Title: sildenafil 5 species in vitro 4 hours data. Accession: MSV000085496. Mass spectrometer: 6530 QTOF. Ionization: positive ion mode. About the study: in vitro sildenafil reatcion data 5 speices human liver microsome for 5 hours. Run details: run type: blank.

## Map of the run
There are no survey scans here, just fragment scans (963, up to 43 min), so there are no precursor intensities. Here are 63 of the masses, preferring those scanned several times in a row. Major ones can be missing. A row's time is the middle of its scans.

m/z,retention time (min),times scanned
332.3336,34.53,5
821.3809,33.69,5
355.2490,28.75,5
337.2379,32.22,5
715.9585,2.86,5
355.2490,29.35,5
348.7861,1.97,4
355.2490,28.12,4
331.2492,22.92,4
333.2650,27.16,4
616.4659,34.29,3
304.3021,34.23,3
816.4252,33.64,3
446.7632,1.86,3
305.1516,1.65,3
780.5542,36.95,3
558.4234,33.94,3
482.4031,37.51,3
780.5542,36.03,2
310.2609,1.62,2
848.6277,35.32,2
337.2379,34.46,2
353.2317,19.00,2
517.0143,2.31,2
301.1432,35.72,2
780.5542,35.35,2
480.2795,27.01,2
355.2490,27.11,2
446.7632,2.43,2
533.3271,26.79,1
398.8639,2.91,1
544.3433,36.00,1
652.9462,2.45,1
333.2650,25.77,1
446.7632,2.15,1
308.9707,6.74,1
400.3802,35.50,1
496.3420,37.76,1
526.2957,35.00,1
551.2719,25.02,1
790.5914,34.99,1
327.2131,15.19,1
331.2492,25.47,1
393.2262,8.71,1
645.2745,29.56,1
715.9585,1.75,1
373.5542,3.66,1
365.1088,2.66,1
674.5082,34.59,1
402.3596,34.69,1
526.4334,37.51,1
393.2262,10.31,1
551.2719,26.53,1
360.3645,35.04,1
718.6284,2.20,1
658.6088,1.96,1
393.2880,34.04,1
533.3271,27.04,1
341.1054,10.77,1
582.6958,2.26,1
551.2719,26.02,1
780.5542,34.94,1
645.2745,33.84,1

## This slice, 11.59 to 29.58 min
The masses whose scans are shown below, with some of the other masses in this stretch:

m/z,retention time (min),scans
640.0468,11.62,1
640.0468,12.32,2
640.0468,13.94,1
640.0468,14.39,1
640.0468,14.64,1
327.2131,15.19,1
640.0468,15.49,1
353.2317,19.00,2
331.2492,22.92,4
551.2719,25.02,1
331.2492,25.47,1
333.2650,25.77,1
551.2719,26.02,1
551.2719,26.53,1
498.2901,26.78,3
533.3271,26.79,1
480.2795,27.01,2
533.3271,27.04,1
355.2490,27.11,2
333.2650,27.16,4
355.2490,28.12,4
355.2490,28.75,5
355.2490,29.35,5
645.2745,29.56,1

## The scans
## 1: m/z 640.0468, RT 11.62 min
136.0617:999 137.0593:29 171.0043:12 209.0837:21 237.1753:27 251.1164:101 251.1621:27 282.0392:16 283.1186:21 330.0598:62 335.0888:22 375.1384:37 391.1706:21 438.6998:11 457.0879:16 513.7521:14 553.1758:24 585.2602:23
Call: [M+H]+ of C15H24N5O17P3; a weak lead is Nc1ncnc2c1ncn2C1OC(COP(=O)(O)OP(=O)(O)OCC(O)C(O)C(O)C=O)C(O)C1OP(=O)(O)O or something close to it. Likely class: Purine nucleotides. This scan alone may not settle the call.
Candidates for C15H24N5O17P3 [M+H]+, with the chance of each:
- Nc1ncnc2c1ncn2C1OC(COP(=O)(O)OP(=O)(O)OCC(O)C(O)C(O)C=O)C(O)C1OP(=O)(O)O: 0.11
- Nc1ncnc2c1ncn2C1OC(COP(=O)(O)OP(=O)(O)OCC2OC(O)C(O)C2O)C(O)C1OP(=O)(O)O: 0.04
- ADP-ribose 2'-phosphate, Nc1ncnc2c1ncn2C1OC(COP(=O)(O)OP(=O)(O)OC2OC(CO)C(O)C2O)C(O)C1OP(=O)(O)O: 0.03
- none of these: 0.82
Fragment ions:
- 251.1164 C9H20N2O4P+
- 330.0598 C9H17NO10P+

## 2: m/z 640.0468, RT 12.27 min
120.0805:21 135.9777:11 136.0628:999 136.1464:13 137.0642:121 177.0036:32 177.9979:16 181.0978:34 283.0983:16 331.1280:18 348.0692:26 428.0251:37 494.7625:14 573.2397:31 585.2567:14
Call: Tentative composition C15H25N5O17P3+. This scan alone may not settle the call.
Fragment ions:
- 136.0628 C5H6N5+

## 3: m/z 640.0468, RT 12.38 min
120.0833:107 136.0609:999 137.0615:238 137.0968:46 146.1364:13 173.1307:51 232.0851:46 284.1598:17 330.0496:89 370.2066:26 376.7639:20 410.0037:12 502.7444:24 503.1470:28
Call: Tentative composition C15H25N5O17P3+. This scan alone may not settle the call.
Fragment ions:
- 136.0609 C4H10NO4+
- 137.0968 C9H13O+
- 232.0851 C8H15N3O3P+
- 330.0496 C11H13N3O7P+

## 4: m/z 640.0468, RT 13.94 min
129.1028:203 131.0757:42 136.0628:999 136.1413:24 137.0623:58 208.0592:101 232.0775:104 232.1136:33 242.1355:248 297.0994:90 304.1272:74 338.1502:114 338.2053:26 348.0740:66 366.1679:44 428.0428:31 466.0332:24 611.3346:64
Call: Likely formula C15H24N5O17P3 ([M+H]+, ion C15H25N5O17P3+).
Candidates for C15H24N5O17P3 [M+H]+, with the chance of each:
- ADP-ribose 1''-phosphate, Nc1ncnc2c1ncn2C1OC(COP(=O)(O)OP(=O)(O)OCC2OC(OP(=O)(O)O)C(O)C2O)C(O)C1O: 0.08
- Nc1ncnc2c1ncn2C1OC(COP(=O)(O)OP(=O)(O)OCC(O)C(O)C(O)C=O)C(O)C1OP(=O)(O)O: 0.07
- ADP-ribose 2'-phosphate, Nc1ncnc2c1ncn2C1OC(COP(=O)(O)OP(=O)(O)OC2OC(CO)C(O)C2O)C(O)C1OP(=O)(O)O: 0.04
- none of these: 0.81
Fragment ions:
- 129.1028 C6H13N2O+
- 136.0628 C5H6N5+
- 242.1355 C7H20N3O6+
- 348.0740 C8H20N3O8P2+

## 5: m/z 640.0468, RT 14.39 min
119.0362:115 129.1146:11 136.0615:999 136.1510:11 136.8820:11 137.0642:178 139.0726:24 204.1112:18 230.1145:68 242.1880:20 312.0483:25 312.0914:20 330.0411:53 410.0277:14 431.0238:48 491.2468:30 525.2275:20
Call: Tentative composition C15H25N5O17P3+. This scan alone may not settle the call.
Fragment ions:
- 119.0362 C5H3N4+
- 230.1145 C9H16N3O4+
- 330.0411 C11H14N3O5P2+

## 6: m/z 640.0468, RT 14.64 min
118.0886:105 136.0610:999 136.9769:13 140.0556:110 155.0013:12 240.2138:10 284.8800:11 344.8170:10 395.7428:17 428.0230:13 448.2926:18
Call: Tentative composition C15H25N5O17P3+.
Candidates for C15H24N5O17P3 [M+H]+, with the chance of each:
- ADP-ribose 1''-phosphate, Nc1ncnc2c1ncn2C1OC(COP(=O)(O)OP(=O)(O)OCC2OC(OP(=O)(O)O)C(O)C2O)C(O)C1O: 0.16
- ADP-ribose 2'-phosphate, Nc1ncnc2c1ncn2C1OC(COP(=O)(O)OP(=O)(O)OC2OC(CO)C(O)C2O)C(O)C1OP(=O)(O)O: 0.06
- Nc1ncnc2c1ncn2C1OC(COP(=O)(O)OP(=O)(O)OCC2OC(O)C(O)C2O)C(O)C1OP(=O)(O)O: 0.05
- Nc1ncnc2c1ncn2C1(C2OC(CO)C(O)C2O)OC(COP(=O)(O)OP(=O)(O)OP(=O)(O)O)C(O)C1O: 0.04
- Nc1ncnc2c1ncn2C1OC(COP(=O)(O)OP(=O)(O)OCC(O)C(O)C(O)C=O)C(O)C1OP(=O)(O)O: 0.04
- none of these: 0.65
Fragment ions:
- 136.0610 C4H10NO4+
- 140.0556 C3H10NO5+

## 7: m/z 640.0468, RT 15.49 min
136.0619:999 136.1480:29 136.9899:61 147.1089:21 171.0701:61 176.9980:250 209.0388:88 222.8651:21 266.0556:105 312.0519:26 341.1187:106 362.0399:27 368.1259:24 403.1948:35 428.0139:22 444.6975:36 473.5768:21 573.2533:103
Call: Tentative composition C15H25N5O17P3+. Likely class: Purine nucleotides.
Candidates for C15H24N5O17P3 [M+H]+, with the chance of each:
- ADP-ribose 2'-phosphate, Nc1ncnc2c1ncn2C1OC(COP(=O)(O)OP(=O)(O)OC2OC(CO)C(O)C2O)C(O)C1OP(=O)(O)O: 0.12
- Nc1ncnc2c1ncn2C1OC(COP(=O)(O)OP(=O)(O)OCC2OC(O)C(O)C2O)C(O)C1OP(=O)(O)O: 0.09
- ADP-ribose 1''-phosphate, Nc1ncnc2c1ncn2C1OC(COP(=O)(O)OP(=O)(O)OCC2OC(OP(=O)(O)O)C(O)C2O)C(O)C1O: 0.06
- Nc1ncnc2c1ncn2C1OC(COP(=O)(O)OP(=O)(O)OCC(O)C(O)C(O)C=O)C(O)C1OP(=O)(O)O: 0.05
- Nc1ncnc2c1ncn2C1OC(COP(=O)(OCC(O)C(O)C(O)C=O)OP(=O)(O)O)C(O)C1OP(=O)(O)O: 0.04
- none of these: 0.64

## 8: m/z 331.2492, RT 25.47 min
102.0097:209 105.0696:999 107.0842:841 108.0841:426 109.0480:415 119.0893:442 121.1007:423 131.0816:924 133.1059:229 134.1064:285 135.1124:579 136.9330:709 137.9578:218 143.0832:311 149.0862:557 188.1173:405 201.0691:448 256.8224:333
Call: Tentative composition C19H31N4O+. Much of the strong signal is not assigned to this ion.

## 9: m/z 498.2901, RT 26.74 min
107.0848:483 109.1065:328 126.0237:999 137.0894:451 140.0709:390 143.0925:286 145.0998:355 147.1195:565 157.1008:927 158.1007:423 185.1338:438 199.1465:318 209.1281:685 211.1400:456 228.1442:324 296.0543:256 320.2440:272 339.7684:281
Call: Tentative composition C26H44NO6S+.

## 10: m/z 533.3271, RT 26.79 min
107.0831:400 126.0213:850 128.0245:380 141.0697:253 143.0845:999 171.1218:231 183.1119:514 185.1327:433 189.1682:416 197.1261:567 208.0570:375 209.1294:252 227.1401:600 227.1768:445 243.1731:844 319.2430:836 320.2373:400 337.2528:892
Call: The ion is C26H49N2O7S+. Likely class: Steroids and steroid derivatives.
Fragment ions:
- 141.0697 C11H9+
- 171.1218 C10H19S+
- 185.1327 C14H17+
- 189.1682 C11H25S+
- 208.0570 C11H12O2S+•
- 209.1294 C11H17N2O2+
- 227.1401 C11H19N2O3+
- 227.1768 C12H23N2O2+
- 337.2528 C16H37N2O3S+ loss of C10H12O4

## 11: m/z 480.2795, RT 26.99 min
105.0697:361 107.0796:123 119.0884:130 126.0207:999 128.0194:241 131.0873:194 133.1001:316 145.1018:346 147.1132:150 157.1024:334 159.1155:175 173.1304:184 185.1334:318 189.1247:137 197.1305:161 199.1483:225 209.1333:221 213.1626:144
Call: The ion is C26H42NO5S+.

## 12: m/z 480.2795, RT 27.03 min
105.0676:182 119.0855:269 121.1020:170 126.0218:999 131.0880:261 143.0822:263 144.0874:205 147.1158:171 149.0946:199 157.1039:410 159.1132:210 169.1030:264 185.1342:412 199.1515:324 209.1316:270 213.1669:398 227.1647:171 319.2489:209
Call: The ion is C26H42NO5S+.

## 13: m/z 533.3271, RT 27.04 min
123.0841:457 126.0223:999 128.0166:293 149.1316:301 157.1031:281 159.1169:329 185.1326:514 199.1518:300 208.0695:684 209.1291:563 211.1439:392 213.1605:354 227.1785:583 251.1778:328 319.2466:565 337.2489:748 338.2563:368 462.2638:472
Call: [M+NH4]+ of C26H45NO7S: Taurocholic acid, CC(CCC(=O)NCCS(=O)(=O)O)C1CCC2C3C(O)CC4CC(O)CCC4(C)C3CC(O)C12C, or an isomer much like it.
Candidates for C26H45NO7S [M+NH4]+, with the chance of each:
- Taurocholic acid, CC(CCC(=O)NCCS(=O)(=O)O)C1CCC2C3C(O)CC4CC(O)CCC4(C)C3CC(O)C12C: 0.45
- CC(CCC(=O)NCCS(=O)(=O)O)C1CCC2C3(O)CCC4CC(O)CCC4(C)C3CC(O)C12C: 0.11
- CC(CCC(=O)NCCS(=O)(=O)O)C1CCC2(O)C3C(O)CC4CC(O)CCC4(C)C3CCC12C: 0.05
- CC(CCC(=O)NCCS(=O)(=O)O)C1CCC2C3CC(O)C4CC(O)CCC4(C)C3CC(O)C12C: 0.03
- none of these: 0.36
Fragment ions:
- 126.0223 C2H8NO3S+
- 128.0166 C5H6NOS+
- 159.1169 C12H15+
- 185.1326 C14H17+
- 199.1518 C12H23S+
- 209.1291 C11H17N2O2+
- 213.1605 C11H21N2O2+
- 319.2466 C21H35S+
- 337.2489 C19H33N2O3+ loss of C7H16O4S

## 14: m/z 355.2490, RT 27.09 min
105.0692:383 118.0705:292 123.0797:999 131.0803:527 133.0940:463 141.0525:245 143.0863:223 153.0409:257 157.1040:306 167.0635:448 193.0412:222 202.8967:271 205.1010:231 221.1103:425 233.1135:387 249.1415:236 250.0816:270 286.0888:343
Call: Tentative composition C20H35O5+. Much of the strong signal is not assigned to this ion.

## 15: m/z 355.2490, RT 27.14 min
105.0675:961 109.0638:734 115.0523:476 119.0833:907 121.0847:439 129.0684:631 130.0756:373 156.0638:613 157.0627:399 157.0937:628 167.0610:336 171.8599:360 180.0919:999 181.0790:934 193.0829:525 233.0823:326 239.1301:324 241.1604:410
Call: Tentative composition C20H35O5+. This scan alone may not settle the call. Much of the strong signal is not assigned to this ion.

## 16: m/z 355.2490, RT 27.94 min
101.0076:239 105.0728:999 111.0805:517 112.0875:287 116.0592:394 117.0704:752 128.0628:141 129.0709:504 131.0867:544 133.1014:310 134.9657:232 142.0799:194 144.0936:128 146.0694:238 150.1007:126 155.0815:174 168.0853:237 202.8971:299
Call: Tentative composition C20H35O5+. Much of the strong signal is not assigned to this ion.

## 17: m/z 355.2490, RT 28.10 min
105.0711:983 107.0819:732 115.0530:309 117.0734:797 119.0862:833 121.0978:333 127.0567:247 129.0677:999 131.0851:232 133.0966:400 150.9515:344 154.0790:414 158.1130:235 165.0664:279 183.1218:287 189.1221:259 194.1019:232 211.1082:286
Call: Tentative composition C20H35O5+. Much of the strong signal is not assigned to this ion.

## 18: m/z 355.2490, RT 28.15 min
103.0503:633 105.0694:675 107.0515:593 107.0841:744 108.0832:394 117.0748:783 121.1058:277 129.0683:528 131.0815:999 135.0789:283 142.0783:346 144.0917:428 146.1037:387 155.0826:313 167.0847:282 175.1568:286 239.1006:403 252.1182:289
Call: Tentative composition C20H35O5+. Much of the strong signal is not assigned to this ion.

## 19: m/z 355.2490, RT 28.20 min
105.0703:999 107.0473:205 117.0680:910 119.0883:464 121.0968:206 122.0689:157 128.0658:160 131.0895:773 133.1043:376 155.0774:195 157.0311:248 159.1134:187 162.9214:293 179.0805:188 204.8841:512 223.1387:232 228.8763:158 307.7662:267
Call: Tentative composition C20H35O5+. Much of the strong signal is not assigned to this ion.

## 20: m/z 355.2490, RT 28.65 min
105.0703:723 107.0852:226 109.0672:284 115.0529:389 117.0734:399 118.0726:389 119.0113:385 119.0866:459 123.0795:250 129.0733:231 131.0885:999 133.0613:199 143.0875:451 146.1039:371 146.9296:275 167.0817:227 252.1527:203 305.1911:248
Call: Tentative composition C20H35O5+. Much of the strong signal is not assigned to this ion.

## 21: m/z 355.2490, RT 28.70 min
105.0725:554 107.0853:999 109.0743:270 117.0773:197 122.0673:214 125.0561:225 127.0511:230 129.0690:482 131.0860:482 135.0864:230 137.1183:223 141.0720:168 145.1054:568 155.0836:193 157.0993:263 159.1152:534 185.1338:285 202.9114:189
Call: Tentative composition C20H35O5+. Much of the strong signal is not assigned to this ion.

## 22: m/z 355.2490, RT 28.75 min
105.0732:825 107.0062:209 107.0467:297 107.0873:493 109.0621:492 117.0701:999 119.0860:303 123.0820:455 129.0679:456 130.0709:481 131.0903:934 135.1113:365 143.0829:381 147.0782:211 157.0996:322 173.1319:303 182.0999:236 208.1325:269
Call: Tentative composition C20H35O5+. Much of the strong signal is not assigned to this ion.

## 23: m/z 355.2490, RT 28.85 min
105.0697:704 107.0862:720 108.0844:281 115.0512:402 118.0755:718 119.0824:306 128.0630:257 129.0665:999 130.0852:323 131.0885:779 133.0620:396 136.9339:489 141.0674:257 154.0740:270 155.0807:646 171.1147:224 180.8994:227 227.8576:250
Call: Tentative composition C20H35O5+. Much of the strong signal is not assigned to this ion.

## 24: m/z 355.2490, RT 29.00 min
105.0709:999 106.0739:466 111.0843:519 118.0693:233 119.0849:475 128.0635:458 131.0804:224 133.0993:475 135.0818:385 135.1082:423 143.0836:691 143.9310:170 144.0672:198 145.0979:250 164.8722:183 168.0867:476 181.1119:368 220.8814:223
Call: Tentative composition C20H35O5+. Much of the strong signal is not assigned to this ion.

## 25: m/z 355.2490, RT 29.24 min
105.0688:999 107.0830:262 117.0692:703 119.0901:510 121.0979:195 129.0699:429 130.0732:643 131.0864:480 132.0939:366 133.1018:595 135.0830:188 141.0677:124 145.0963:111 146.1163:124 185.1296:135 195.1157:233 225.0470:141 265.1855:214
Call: Tentative composition C20H35O5+.

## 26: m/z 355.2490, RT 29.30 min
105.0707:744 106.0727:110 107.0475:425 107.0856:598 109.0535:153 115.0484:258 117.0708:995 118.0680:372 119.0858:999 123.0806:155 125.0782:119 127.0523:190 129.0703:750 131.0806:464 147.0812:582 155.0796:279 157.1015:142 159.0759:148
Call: Tentative composition C20H35O5+.
Fragment ions:
- 105.0707 C8H9+
- 107.0856 C8H11+
- 117.0708 C9H9+
- 119.0858 C9H11+
- 123.0806 C8H11O+
- 129.0703 C10H9+
- 147.0812 C10H11O+
- 157.1015 C12H13+

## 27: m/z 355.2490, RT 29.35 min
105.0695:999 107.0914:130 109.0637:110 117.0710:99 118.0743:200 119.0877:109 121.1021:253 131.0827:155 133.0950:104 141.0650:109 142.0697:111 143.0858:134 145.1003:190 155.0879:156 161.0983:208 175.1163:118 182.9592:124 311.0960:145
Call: Tentative composition C20H35O5+.

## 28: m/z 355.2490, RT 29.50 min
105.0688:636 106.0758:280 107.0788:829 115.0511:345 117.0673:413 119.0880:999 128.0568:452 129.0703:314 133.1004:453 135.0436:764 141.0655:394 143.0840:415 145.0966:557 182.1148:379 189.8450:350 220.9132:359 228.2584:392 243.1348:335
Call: Tentative composition C20H35O5+. Much of the strong signal is not assigned to this ion.

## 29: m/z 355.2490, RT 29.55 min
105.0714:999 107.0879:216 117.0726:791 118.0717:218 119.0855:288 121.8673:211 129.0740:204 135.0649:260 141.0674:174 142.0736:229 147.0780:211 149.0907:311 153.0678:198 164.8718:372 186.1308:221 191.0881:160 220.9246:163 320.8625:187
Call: Tentative composition C20H35O5+. This scan alone may not settle the call. Much of the strong signal is not assigned to this ion.

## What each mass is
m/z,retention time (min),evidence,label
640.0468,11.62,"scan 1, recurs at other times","tentatively Nc1ncnc2c1ncn2C1OC(COP(=O)(O)OP(=O)(O)OCC(O)C(O)C(O)C=O)C(O)C1OP(=O)(O)O or an isomer, C15H24N5O17P3 [M+H]+ (perhaps background, or a peak's tail)"
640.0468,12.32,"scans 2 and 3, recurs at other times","tentatively C15H25N5O17P3+ (perhaps background, or a peak's tail)"
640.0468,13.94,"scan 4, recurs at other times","probably C15H24N5O17P3 [M+H]+ (perhaps background, or a peak's tail)"
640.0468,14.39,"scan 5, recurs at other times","tentatively C15H25N5O17P3+ (perhaps background, or a peak's tail)"
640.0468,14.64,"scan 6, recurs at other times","tentatively C15H25N5O17P3+ (perhaps background, or a peak's tail)"
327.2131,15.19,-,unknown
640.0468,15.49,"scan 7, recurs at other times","tentatively C15H25N5O17P3+ (perhaps background, or a peak's tail)"
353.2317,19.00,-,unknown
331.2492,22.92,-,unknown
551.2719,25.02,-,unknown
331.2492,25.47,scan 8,tentatively C19H31N4O+ (the spectrum may be mixed)
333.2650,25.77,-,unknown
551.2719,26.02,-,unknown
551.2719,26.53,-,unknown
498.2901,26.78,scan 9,tentatively C26H44NO6S+
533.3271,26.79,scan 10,C26H49N2O7S+
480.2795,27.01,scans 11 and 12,probably C26H42NO5S+
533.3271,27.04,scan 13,"Taurocholic acid or an isomer, C26H45NO7S [M+NH4]+"
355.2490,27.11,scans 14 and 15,tentatively C20H35O5+ (the spectrum may be mixed)
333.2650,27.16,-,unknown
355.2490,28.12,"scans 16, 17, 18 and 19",tentatively C20H35O5+ (the spectrum may be mixed)
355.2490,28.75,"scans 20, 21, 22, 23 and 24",tentatively C20H35O5+ (the spectrum may be mixed)
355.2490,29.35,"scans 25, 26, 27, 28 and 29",tentatively C20H35O5+
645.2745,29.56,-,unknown